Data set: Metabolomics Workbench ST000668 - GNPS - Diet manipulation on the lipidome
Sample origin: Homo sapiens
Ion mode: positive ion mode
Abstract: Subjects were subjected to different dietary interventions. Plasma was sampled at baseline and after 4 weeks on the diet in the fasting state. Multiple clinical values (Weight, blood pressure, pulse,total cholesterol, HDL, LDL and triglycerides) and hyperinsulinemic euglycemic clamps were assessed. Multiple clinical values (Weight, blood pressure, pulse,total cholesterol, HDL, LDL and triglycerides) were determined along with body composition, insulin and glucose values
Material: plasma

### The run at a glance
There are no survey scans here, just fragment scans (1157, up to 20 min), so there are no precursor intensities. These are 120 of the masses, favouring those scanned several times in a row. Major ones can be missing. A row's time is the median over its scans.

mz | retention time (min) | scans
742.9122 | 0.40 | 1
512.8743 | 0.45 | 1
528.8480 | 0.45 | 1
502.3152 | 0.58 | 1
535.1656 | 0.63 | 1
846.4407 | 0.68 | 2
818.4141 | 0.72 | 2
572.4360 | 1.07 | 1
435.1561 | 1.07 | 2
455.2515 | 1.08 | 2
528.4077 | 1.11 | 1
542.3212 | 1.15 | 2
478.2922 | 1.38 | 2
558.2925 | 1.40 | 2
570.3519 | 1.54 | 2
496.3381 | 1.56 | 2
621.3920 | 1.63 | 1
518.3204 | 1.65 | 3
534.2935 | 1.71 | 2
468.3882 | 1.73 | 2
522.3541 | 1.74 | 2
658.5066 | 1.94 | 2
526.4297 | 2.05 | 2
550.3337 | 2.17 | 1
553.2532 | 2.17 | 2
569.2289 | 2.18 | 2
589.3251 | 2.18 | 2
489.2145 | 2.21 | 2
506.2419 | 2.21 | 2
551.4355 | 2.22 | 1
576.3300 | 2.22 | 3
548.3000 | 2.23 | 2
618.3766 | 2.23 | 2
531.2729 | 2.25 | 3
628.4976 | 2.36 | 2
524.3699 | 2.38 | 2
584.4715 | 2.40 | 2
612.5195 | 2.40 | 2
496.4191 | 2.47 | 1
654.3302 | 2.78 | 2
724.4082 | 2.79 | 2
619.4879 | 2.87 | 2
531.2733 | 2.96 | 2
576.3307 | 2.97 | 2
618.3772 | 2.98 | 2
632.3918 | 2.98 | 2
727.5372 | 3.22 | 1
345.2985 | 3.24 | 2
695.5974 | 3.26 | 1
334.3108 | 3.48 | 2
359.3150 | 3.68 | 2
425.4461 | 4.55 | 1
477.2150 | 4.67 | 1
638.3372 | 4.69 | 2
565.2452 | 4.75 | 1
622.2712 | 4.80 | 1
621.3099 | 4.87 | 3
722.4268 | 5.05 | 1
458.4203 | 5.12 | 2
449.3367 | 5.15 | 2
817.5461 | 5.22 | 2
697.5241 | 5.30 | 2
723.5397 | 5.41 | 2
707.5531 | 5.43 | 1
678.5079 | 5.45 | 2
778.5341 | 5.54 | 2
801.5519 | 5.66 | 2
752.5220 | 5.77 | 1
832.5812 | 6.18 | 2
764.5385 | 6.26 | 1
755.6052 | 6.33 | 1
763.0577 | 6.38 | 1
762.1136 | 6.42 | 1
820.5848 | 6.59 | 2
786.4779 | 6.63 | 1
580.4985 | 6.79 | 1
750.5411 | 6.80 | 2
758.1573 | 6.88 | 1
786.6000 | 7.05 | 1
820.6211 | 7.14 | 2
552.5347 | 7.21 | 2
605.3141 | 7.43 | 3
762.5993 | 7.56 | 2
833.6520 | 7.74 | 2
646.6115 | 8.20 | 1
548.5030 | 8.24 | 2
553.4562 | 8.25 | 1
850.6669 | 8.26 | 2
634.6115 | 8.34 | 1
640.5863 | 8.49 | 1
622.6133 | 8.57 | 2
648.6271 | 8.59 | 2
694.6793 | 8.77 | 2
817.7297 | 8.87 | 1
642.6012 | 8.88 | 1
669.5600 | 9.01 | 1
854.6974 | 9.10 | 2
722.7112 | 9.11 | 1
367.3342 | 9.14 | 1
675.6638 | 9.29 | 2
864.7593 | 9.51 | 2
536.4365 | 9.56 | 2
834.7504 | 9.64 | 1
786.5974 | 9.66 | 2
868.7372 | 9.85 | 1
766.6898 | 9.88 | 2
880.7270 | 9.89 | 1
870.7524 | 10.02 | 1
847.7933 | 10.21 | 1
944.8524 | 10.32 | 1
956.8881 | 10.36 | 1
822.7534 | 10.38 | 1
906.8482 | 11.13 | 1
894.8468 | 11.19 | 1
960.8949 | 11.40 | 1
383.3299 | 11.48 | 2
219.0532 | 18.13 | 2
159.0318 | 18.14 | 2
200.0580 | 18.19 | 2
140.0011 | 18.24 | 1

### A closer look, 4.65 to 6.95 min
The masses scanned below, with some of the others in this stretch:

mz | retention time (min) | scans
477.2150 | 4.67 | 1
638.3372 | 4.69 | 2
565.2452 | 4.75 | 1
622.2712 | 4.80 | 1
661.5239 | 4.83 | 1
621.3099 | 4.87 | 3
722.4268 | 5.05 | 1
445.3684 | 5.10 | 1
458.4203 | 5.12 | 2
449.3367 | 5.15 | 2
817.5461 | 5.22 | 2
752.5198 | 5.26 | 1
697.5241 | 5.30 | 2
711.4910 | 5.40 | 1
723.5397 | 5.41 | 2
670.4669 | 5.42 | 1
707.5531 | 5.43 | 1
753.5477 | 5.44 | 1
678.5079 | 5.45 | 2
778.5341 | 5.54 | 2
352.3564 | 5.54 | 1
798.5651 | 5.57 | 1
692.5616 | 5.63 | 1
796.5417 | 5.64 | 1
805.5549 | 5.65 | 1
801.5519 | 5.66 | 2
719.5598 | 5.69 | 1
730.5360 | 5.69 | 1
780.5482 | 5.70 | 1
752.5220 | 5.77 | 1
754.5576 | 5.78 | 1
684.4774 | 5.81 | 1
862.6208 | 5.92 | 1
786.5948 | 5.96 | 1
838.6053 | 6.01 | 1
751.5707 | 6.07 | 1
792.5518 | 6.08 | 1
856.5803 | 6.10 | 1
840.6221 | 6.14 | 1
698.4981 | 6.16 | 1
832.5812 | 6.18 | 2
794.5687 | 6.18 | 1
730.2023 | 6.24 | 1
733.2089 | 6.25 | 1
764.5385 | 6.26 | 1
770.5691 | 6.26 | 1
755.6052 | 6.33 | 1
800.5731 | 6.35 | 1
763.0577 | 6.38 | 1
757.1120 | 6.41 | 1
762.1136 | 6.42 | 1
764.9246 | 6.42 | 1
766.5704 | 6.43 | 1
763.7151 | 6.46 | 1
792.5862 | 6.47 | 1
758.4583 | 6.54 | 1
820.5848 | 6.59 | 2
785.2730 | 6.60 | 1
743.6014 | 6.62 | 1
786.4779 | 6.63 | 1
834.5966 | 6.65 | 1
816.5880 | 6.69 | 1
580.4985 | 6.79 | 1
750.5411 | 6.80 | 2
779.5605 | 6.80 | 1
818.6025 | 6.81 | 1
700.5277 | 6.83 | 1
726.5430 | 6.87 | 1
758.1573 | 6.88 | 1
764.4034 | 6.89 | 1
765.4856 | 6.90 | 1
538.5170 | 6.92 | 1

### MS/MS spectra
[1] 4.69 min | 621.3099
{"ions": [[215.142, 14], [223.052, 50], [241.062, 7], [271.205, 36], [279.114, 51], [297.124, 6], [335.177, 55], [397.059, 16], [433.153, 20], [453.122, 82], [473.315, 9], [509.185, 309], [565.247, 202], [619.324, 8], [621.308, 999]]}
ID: Likely formula C33H50O7P2 ([M+H]+, ion C33H51O7P2+). (p = 0.93). Class: Benzene and substituted derivatives.
Peaks: 215.142 C15H19O+; 223.052 C11H12O3P+; 271.205 C19H27O+; 397.059 C17H19O7P2+; 433.153 C19H31O7P2+; 453.122 C21H27O7P2+; 509.185 C25H35O7P2+; 565.247 C29H43O7P2+; 621.308 precursor

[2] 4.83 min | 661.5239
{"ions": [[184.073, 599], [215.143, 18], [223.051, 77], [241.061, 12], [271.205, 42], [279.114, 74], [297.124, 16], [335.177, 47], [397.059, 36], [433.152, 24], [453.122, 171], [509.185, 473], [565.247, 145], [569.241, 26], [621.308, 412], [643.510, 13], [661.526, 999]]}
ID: Level 3: SM 31:1;O2 | C36H73N2O6P | [M+H]+. Sum composition; the individual chains are not resolved.
Peaks: 184.073 C5H15NO4P+; 223.051 C11H12O3P+; 271.205 C19H27O+; 661.526 precursor

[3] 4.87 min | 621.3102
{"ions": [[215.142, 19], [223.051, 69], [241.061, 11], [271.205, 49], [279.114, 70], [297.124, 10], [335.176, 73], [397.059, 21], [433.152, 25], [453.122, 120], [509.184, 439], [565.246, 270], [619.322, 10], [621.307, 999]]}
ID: Likely formula C33H50O7P2 ([M+H]+, ion C33H51O7P2+). (p = 0.94). Class: Benzene and substituted derivatives.
Peaks: 215.142 C15H19O+; 223.051 C11H12O3P+; 271.205 C19H27O+; 397.059 C17H19O7P2+; 433.152 C19H31O7P2+; 453.122 C21H27O7P2+; 509.184 C25H35O7P2+; 565.246 C29H43O7P2+; 621.307 precursor

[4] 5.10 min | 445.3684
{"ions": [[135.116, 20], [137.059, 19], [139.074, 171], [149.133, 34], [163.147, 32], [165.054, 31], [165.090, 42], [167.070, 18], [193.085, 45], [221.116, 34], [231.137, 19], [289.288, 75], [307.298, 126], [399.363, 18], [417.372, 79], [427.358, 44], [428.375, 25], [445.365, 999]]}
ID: Ion formula C29H49O3+; adduct and structure open. (p = 0.98).
Peaks: 135.116 C10H15+; 137.059 C8H9O2+; 139.074 C8H11O2+; 149.133 C11H17+; 163.147 C12H19+; 165.054 C9H9O3+; 165.090 C10H13O2+; 167.070 C9H11O3+; 193.085 C11H13O3+; 221.116 C13H17O3+; 231.137 C15H19O2+; 289.288 C21H37+; 307.298 C21H39O+; 399.363 C28H47O+; 417.372 C28H49O2+; 427.358 C29H47O2+; 445.365 precursor

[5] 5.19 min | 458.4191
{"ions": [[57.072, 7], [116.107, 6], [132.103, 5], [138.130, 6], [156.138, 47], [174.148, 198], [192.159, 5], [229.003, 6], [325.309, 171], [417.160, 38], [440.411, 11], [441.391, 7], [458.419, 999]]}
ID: Ion formula C27H56NO4+; adduct and structure open. (p = 0.99). Class: Fatty Acyls.
Peaks: 156.138 C9H18NO+; 174.148 C9H20NO2+; 325.309 C21H41O2+; 440.411 C27H54NO3+; 458.419 precursor

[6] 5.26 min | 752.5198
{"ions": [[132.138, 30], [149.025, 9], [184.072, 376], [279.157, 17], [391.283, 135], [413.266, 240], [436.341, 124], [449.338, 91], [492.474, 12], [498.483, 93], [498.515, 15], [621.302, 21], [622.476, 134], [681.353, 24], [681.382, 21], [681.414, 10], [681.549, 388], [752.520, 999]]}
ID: PC 34:5, C42H74NO8P, [M+H]+; phosphatidylcholine by its class-specific fragments.
Peaks: 132.138 C7H18NO+; 184.072 C5H15NO4P+; 279.157 C16H23O4+; 391.283 C24H39O4+; 436.341 C26H46NO4+; 449.338 C24H50O5P+; 498.483 C31H64NO3+; 752.520 precursor

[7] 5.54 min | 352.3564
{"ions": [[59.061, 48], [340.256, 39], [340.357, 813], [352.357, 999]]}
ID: Best ion formula, uncertain: C23H46NO+. (p = 0.69)

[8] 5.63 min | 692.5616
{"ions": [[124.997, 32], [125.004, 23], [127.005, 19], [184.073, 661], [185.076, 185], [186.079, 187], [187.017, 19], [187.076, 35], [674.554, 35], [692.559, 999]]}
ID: [M+H]+ of PC O-30:0, C38H78NO7P (rule-based lipid annotation). Only the total of carbons and double bonds is known.
Peaks: 184.073 C5H15NO4P+; 187.076 C12H11O2+; 692.559 precursor

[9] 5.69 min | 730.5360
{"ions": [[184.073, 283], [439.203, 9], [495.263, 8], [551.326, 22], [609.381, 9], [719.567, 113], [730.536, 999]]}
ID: Fragments are those of a phosphatidylcholine. Mass fits PC 32:2, C40H76NO8P, as [M+H]+.
Peaks: 184.073 C5H15NO4P+; 730.536 precursor

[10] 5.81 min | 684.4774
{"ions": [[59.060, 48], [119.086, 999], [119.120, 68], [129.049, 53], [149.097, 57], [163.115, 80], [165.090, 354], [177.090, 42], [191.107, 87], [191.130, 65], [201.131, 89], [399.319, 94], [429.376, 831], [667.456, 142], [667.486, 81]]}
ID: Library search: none. No formula scored well. By mass alone: 149.097 C10H13O+, 119.086 C9H11+.

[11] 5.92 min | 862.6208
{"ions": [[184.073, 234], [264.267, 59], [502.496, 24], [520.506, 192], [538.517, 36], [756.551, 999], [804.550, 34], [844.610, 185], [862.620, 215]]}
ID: Likely formula C46H87NO13 ([M+H]+, ion C46H88NO13+). (p = 0.95). Class: Sphingolipids.
Peaks: 264.267 C18H34N+; 520.506 C34H66NO2+; 844.610 C46H86NO12+; 862.620 precursor

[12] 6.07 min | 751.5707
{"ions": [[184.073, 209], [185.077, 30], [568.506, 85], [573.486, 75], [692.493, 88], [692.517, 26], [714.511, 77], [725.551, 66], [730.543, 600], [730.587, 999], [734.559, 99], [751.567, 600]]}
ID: Best ion formula, uncertain: C41H81N2NaO6P+. This scan alone may not settle the call.

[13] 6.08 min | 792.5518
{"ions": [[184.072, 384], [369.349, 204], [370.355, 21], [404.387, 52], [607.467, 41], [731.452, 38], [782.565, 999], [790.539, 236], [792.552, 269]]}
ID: Best ion formula, uncertain: C45H79NO8P+.

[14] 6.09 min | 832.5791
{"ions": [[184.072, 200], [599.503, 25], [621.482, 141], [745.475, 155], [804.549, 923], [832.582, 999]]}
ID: Probably PC 40:7, C48H82NO8P, as [M+H]+. (p = 0.85).
Peaks: 184.072 C5H15NO4P+; 745.475 C43H70O8P+; 804.549 C46H79NO8P+; 832.582 precursor

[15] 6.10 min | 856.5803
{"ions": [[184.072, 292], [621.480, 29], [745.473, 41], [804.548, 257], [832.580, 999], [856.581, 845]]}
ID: Best ion formula, uncertain: C50H83NO8P+.

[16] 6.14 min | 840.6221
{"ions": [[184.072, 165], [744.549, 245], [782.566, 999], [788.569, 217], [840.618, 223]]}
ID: Best ion formula, uncertain: C47H88N2O8P+.

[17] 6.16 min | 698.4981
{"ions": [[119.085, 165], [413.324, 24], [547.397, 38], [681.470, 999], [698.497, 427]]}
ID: Best ion formula, uncertain: C42H68NO7+. (p = 0.58).
Candidates for C42H64O7 [M+NH4]+, with the chance of each: CCCCCCCCCCCCCCCCCC(=O)OCC(O)C1OC(c2ccc(C)c(C)c2)OC2COC(c3ccc(C)c(C)c3)OC21, p=0.14; other, p=0.86
Peaks: 119.085 C9H11+; 681.470 C42H65O7+; 698.497 precursor

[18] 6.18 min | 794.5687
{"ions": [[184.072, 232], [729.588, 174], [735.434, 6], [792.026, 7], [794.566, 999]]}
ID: Likely formula C45H80NO8P ([M+H]+, ion C45H81NO8P+). (p = 0.81). Class: Glycerophospholipids.
Peaks: 184.072 C5H15NO4P+; 794.566 precursor

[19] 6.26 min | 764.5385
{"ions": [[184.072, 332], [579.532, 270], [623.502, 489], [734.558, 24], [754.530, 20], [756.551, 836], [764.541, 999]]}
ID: PS 34:0, C40H78NO10P, [M+H]+; phosphatidylserine by its class-specific fragments. Only the total of carbons and double bonds is known.
Peaks: 579.532 C37H71O4+; 623.502 C34H72O7P+; 764.541 precursor

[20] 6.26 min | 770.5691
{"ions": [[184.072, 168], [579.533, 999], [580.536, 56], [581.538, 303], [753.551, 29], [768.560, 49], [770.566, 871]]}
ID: Likely formula C43H80NO8P ([M+H]+, ion C43H81NO8P+). This scan alone may not settle the call. (p = 0.75).
Peaks: 184.072 C5H15NO4P+; 579.533 C37H71O4+

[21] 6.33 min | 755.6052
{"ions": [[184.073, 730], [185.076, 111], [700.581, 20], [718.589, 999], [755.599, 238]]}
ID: Lipid: SM 38:3;O2 (C43H83N2O6P, [M+H]+).
Peaks: 184.073 C5H15NO4P+; 755.599 precursor

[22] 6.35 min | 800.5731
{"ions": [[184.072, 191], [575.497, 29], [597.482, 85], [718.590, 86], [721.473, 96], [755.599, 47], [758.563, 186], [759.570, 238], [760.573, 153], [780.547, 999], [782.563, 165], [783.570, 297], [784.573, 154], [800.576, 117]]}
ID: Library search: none. No formula scored well. Precursor loses H2O to 782.563, C2H2O to 758.563.

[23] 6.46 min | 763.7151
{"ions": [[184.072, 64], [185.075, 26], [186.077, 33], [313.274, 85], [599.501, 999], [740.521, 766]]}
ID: Best ion formula, uncertain: C49H95O5+. Much of the strong signal is not assigned to this ion.

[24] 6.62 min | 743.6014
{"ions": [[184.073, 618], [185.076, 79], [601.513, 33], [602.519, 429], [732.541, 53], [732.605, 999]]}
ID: [M+H]+ of SM 37:2;O2, C42H83N2O6P (rule-based lipid annotation).
Peaks: 184.073 C5H15NO4P+

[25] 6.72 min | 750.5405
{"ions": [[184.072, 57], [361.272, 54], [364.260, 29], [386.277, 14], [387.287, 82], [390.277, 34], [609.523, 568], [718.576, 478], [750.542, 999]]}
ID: Ion formula C43H77NO7P+; adduct and structure open. (p = 0.99). Class: Glycerophospholipids.
Peaks: 184.072 C5H15NO4P+; 361.272 C23H37O3+; 387.287 C25H39O3+; 609.523 C41H69O3+; 750.542 precursor

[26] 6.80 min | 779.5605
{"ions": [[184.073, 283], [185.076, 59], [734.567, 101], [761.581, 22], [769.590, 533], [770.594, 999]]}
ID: Best ion formula, uncertain: C45H80O8P+. This ion alone may not settle the call. Much of the strong signal is not assigned to this ion.

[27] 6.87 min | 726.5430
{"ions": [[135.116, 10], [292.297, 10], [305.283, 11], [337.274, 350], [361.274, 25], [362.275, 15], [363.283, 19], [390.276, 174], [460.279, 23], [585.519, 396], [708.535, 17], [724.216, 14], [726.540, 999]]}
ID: Ion formula C41H77NO7P+; adduct and structure open. (p = 0.99). Class: Glycerophospholipids.
Peaks: 337.274 C21H37O3+; 361.274 C23H37O3+; 460.279 C23H43NO6P+; 585.519 C39H69O3+; 708.535 C41H75NO6P+; 726.540 precursor

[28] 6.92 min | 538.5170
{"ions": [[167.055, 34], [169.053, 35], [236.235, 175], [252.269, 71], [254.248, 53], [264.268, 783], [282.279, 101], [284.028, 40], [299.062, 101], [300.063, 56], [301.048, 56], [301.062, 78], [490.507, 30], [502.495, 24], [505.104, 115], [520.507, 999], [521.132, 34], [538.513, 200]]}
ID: Level 3: Cer 18:1;O2/16:0 | C34H67NO3 | [M+H]+. Double-bond positions are not determined.
Peaks: 236.235 C16H30N+; 252.269 C17H34N+; 254.248 C16H32NO+; 264.268 C18H34N+; 282.279 C18H36NO+; 520.507 C34H66NO2+; 538.513 precursor

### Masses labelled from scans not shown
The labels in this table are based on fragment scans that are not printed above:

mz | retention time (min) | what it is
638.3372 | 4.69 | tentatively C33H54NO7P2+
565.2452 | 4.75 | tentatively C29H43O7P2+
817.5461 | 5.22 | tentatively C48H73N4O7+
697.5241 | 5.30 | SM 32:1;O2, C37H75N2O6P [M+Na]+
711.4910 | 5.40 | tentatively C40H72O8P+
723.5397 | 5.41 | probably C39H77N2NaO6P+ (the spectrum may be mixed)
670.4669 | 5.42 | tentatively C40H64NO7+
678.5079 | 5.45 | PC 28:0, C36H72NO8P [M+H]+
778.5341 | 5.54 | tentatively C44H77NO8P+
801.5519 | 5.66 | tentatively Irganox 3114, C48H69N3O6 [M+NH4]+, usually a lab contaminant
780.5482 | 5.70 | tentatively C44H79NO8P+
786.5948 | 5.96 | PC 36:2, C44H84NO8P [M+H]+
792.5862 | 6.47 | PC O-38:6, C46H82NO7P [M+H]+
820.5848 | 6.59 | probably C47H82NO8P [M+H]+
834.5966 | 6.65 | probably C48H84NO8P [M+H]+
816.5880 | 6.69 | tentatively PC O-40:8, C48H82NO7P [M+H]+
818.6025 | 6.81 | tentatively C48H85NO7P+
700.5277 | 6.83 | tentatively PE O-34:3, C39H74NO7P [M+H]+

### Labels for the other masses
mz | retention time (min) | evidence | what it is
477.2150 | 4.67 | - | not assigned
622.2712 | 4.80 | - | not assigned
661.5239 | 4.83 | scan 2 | SM 31:1;O2, C36H73N2O6P [M+H]+
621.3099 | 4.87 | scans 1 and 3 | probably C33H50O7P2 [M+H]+
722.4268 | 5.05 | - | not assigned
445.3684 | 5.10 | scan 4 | C29H49O3+
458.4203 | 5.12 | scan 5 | C27H56NO4+
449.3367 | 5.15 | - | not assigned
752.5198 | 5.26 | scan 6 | PC 34:5, C42H74NO8P [M+H]+
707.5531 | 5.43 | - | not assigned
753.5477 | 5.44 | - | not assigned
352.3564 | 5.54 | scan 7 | tentatively C23H46NO+
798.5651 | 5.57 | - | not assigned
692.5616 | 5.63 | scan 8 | PC O-30:0, C38H78NO7P [M+H]+
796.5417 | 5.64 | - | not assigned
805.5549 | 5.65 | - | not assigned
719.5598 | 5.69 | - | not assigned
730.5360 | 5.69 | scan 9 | PC 32:2, C40H76NO8P [M+H]+
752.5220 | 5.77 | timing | probably [M+Na]+ of the molecule that gives 730.5360 (PC 32:2)
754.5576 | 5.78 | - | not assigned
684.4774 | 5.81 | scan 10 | not assigned
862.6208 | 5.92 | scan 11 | probably C46H87NO13 [M+H]+
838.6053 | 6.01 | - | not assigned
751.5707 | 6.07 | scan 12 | tentatively C41H81N2NaO6P+
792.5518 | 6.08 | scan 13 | tentatively C45H79NO8P+
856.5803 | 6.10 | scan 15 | tentatively C50H83NO8P+
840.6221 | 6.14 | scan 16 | perhaps an isotope peak of C47H88N2O8P+
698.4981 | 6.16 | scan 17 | tentatively C42H68NO7+
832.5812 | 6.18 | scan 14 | likely PC 40:7, C48H82NO8P [M+H]+
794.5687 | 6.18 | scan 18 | probably C45H80NO8P [M+H]+
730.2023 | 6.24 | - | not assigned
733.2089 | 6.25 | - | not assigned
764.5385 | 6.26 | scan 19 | PS 34:0, C40H78NO10P [M+H]+
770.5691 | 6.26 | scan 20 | probably C43H80NO8P [M+H]+
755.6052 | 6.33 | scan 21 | SM 38:3;O2, C43H83N2O6P [M+H]+
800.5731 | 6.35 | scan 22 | not assigned
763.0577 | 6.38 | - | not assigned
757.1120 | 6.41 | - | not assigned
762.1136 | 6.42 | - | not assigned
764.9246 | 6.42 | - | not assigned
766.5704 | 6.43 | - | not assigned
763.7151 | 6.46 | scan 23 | tentatively C49H95O5+ (the spectrum may be mixed)
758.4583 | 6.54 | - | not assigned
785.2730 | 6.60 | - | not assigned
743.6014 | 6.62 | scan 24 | SM 37:2;O2, C42H83N2O6P [M+H]+
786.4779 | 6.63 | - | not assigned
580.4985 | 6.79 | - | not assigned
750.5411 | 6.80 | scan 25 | C43H77NO7P+
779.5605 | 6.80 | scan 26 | tentatively C45H80O8P+ (the spectrum may be mixed)
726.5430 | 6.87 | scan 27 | C41H77NO7P+
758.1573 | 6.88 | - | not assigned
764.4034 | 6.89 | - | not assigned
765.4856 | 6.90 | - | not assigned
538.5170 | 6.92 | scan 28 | Cer 18:1;O2/16:0, C34H67NO3 [M+H]+

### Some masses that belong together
- At 5.69 min, 2 masses probably come from one molecule, PC 32:2 (C40H76NO8P): 730.5360 [M+H]+ and 752.5220 [M+Na]+.